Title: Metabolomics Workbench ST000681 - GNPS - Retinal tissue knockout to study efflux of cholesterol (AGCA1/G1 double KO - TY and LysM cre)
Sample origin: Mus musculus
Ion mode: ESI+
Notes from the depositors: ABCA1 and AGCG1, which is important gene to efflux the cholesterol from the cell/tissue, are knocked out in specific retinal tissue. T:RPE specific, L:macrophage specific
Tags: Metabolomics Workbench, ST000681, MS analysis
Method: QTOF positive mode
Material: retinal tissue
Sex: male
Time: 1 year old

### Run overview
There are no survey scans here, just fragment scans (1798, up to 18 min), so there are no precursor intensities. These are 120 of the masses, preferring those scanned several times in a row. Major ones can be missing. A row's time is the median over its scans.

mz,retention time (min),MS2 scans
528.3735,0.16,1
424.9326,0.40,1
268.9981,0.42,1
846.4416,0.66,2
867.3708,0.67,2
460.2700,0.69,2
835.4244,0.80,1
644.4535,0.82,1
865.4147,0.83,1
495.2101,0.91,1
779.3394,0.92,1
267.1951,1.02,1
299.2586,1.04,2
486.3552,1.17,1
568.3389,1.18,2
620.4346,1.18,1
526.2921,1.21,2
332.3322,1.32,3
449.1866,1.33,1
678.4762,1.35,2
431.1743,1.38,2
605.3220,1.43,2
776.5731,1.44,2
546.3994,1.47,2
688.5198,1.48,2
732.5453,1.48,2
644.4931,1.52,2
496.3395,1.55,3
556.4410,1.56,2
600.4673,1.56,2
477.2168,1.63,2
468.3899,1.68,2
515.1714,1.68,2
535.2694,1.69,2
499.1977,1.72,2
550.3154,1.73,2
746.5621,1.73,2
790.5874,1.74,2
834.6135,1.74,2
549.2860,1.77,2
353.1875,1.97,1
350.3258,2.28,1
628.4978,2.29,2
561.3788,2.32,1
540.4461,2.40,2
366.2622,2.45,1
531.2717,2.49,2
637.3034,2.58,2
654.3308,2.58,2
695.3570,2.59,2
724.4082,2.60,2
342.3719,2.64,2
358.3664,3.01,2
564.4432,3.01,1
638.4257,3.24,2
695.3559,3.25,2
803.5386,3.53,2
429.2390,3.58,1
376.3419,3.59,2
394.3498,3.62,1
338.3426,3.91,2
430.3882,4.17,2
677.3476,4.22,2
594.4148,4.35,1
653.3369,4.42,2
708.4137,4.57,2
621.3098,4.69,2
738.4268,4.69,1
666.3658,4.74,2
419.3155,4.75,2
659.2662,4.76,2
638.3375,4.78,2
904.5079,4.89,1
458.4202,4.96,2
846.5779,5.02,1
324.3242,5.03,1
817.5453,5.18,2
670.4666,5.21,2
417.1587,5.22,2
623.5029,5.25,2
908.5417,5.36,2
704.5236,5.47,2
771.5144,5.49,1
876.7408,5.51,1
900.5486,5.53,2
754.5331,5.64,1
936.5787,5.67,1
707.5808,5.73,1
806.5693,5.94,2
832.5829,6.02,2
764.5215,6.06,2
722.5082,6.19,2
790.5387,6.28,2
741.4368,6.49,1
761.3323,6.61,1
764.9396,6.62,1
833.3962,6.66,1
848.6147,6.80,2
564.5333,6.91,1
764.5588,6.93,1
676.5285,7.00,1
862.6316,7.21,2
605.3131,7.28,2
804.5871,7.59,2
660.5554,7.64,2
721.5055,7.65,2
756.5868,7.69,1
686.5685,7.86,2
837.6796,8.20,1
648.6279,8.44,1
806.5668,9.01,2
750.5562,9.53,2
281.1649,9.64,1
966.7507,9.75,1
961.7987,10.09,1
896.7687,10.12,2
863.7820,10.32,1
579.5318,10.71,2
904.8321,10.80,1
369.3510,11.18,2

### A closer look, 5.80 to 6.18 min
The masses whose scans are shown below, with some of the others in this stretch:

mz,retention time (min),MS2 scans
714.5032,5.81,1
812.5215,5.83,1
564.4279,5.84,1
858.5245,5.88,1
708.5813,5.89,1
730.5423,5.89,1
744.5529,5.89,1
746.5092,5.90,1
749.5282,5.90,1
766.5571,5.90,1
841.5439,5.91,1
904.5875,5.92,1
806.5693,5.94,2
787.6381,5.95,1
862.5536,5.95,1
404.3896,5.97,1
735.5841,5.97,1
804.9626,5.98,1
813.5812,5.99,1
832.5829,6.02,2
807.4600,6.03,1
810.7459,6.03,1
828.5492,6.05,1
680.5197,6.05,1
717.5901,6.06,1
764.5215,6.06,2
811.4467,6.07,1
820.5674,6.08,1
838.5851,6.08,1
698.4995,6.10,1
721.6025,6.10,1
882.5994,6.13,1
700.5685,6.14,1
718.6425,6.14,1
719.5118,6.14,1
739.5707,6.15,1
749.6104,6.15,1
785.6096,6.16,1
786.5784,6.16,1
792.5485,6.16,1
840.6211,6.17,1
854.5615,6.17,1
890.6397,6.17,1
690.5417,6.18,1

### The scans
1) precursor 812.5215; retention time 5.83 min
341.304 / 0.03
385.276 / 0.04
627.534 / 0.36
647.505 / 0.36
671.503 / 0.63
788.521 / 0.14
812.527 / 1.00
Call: [M+H]+ of PE 42:10, C47H74NO8P (rule-based lipid annotation). Only the total of carbons and double bonds is known.
Peak assignments:
341.304 C21H41O3+
385.276 C25H37O3+
627.534 C41H71O4+
812.527 precursor

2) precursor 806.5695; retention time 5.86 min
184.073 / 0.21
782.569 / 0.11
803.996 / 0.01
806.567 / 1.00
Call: Ion C46H81NO8P+, likely [M+H]+ of C46H80NO8P; structure open.
Peak assignments:
184.073 C5H15NO4P+
806.567 precursor

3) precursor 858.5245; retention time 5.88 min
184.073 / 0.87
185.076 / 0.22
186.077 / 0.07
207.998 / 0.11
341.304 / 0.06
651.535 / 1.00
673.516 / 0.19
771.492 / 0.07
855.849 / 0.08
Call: Best ion formula, uncertain: C46H78NNaO10P+.

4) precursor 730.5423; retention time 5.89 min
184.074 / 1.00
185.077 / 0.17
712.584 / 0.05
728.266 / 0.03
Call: Best ion formula, uncertain: C40H77NO8P+.
Peak assignments:
184.074 C5H15NO4P+

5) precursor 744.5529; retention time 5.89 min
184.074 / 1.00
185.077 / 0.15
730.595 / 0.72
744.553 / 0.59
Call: Composition C41H79NO8P+; not identified further.
Peak assignments:
184.074 C5H15NO4P+
744.553 precursor

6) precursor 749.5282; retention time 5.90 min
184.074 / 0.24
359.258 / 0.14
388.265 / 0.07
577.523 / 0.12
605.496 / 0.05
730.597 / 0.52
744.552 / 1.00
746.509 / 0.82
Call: Best ion formula, uncertain: C40H78O10P+. Much of the strong signal is not assigned to this ion.

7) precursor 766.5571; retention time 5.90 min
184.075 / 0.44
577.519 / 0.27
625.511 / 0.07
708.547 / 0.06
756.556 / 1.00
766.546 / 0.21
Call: Best ion formula, uncertain: C40H81NO10P+. Much of the strong signal is not assigned to this ion.

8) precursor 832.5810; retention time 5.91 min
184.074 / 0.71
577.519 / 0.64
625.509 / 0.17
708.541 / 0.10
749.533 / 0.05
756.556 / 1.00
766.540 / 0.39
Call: Level 3: PC 40:7 | C48H82NO8P | [M+H]+.
Peak assignments:
184.074 C5H15NO4P+
577.519 C37H69O4+
756.556 C42H79NO8P+ loss of C6H4
766.540 C43H77NO8P+ loss of C5H6

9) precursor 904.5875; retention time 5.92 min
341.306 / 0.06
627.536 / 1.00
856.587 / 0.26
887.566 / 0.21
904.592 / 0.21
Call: Ion C47H87NO13P+, likely [M+NH4]+ of C47H83O13P; structure open. Class: Glycerophospholipids.
Peak assignments:
341.306 C21H41O3+
627.536 C41H71O4+
887.566 C47H84O13P+ loss of NH3
904.592 precursor

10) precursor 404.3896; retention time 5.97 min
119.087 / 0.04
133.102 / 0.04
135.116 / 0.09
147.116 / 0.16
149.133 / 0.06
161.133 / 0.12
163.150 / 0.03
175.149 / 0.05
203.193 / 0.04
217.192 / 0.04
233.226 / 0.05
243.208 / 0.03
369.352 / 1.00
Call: Composition C27H50NO+; not identified further.
Peak assignments:
133.102 C10H13+
135.116 C10H15+
147.116 C11H15+
149.133 C11H17+
161.133 C12H17+
175.149 C13H19+
233.226 C17H29+
369.352 C27H45+ loss of H2O + NH3

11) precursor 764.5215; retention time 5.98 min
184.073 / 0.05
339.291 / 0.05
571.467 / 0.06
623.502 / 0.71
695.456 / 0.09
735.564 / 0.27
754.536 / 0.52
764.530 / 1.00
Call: Best ion formula, uncertain: C43H75NO8P+.

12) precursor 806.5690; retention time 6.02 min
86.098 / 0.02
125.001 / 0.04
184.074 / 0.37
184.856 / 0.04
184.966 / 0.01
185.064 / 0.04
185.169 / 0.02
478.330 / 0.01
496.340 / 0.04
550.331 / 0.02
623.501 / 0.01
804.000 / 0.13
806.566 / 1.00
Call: Level 3: PC 38:6 | C46H80NO8P | [M+H]+.
Peak assignments:
125.001 C2H6O4P+
184.074 C5H15NO4P+
478.330 C24H49NO6P+
550.331 C30H49NO6P+
806.566 precursor

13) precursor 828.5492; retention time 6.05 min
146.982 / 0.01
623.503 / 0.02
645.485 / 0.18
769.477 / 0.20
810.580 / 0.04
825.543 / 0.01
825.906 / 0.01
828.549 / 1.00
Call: Ion C46H80NNaO8P+, likely [M+Na]+ of C46H80NO8P; structure open.
Peak assignments:
769.477 C43H71NaO8P+ loss of C3H9N
828.549 precursor

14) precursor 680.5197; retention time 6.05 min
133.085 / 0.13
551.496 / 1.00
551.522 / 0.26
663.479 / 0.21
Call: Best ion formula, uncertain: C36H75NO8P+. Class: Glycerophospholipids.

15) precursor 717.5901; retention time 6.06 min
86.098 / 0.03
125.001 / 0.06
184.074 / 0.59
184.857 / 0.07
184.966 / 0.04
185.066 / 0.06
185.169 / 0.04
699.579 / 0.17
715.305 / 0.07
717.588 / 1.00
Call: Level 3: SM 35:1;O2 | C40H81N2O6P | [M+H]+.
Peak assignments:
125.001 C2H6O4P+
184.074 C5H15NO4P+
699.579 C40H80N2O5P+ loss of H2O
717.588 precursor

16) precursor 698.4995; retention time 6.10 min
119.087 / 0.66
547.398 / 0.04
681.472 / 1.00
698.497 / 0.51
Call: Best ion formula, uncertain: C42H68NO7+.
Possible structures for C42H64O7 [M+NH4]+ (probability):
14% CCCCCCCCCCCCCCCCCC(=O)OCC(O)C1OC(c2ccc(C)c(C)c2)OC2COC(c3ccc(C)c(C)c3)OC21
86% something else
Peak assignments:
119.087 C9H11+
681.472 C42H65O7+ loss of NH3
698.497 precursor

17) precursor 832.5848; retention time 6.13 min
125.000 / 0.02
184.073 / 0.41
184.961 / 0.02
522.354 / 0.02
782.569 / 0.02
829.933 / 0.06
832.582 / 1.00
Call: PC 40:7, C48H82NO8P, [M+H]+; phosphatidylcholine by its class-specific fragments.
Peak assignments:
125.000 C2H6O4P+
184.073 C5H15NO4P+
782.569 C44H81NO8P+ loss of C4H2
832.582 precursor

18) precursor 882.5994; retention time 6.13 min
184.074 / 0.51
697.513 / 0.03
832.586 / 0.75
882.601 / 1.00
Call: Lipid: PC 44:10 (C52H84NO8P, [M+H]+). Sum composition; the individual chains are not resolved.
Peak assignments:
184.074 C5H15NO4P+
697.513 C40H74O7P+
832.586 C48H83NO8P+ loss of C4H2
882.601 precursor

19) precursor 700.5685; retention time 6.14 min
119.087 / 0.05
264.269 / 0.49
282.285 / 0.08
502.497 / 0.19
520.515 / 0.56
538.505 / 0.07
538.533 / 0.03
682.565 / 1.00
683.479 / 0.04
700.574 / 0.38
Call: The fragments point to hexosylceramide: HexCer 18:1;O2/16:0, C40H77NO8, [M+H]+.
Peak assignments:
119.087 C9H11+
264.269 C18H34N+
502.497 C34H64NO+
682.565 C40H76NO7+ loss of H2O
700.574 precursor

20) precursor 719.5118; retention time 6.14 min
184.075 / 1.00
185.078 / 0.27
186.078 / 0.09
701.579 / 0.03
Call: Likely the lipid SM 36:7;O2 (C41H71N2O6P, [M+H]+).

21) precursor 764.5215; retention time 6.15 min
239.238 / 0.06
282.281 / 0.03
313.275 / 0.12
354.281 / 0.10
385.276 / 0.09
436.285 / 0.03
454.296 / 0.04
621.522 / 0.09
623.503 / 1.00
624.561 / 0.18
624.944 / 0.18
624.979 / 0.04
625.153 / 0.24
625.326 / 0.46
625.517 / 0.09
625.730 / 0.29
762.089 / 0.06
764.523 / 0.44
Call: phosphatidylethanolamine; PE 38:6; C43H74NO8P; [M+H]+. Sum composition; the individual chains are not resolved.
Peak assignments:
239.238 C16H31O+
313.275 C19H37O3+
354.281 C24H36NO+
385.276 C25H37O3+
764.523 precursor

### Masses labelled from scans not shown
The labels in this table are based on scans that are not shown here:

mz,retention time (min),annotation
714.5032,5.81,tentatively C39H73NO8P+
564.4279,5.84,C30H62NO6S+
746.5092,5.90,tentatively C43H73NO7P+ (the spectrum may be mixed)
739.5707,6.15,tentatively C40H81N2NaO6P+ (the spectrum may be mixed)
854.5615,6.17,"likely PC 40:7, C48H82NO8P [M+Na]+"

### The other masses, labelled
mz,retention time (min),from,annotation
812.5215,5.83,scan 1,"PE 42:10, C47H74NO8P [M+H]+"
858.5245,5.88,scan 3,tentatively C46H78NNaO10P+
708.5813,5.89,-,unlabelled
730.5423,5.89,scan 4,tentatively C40H77NO8P+
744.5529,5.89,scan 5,C41H79NO8P+
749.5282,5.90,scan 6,tentatively C40H78O10P+ (the spectrum may be mixed)
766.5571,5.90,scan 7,tentatively C40H81NO10P+ (the spectrum may be mixed)
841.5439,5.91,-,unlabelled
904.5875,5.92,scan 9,probably C47H83O13P [M+NH4]+
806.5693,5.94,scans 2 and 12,"PC 38:6, C46H80NO8P [M+H]+"
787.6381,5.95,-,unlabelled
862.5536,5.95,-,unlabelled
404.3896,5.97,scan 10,C27H50NO+
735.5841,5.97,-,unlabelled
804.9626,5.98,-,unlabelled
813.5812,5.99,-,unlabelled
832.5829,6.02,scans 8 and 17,"PC 40:7, C48H82NO8P [M+H]+"
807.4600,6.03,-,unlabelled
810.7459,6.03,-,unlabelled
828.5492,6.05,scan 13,probably C46H80NO8P [M+Na]+
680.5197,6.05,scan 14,tentatively C36H75NO8P+
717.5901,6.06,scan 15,"SM 35:1;O2, C40H81N2O6P [M+H]+"
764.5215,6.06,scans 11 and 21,"PE 38:6, C43H74NO8P [M+H]+"
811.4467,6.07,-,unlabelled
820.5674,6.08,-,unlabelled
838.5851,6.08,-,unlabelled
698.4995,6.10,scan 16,tentatively C42H68NO7+
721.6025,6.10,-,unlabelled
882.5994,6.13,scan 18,"PC 44:10, C52H84NO8P [M+H]+"
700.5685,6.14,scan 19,"HexCer 18:1;O2/16:0, C40H77NO8 [M+H]+"
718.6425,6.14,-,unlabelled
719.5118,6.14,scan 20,"likely SM 36:7;O2, C41H71N2O6P [M+H]+"
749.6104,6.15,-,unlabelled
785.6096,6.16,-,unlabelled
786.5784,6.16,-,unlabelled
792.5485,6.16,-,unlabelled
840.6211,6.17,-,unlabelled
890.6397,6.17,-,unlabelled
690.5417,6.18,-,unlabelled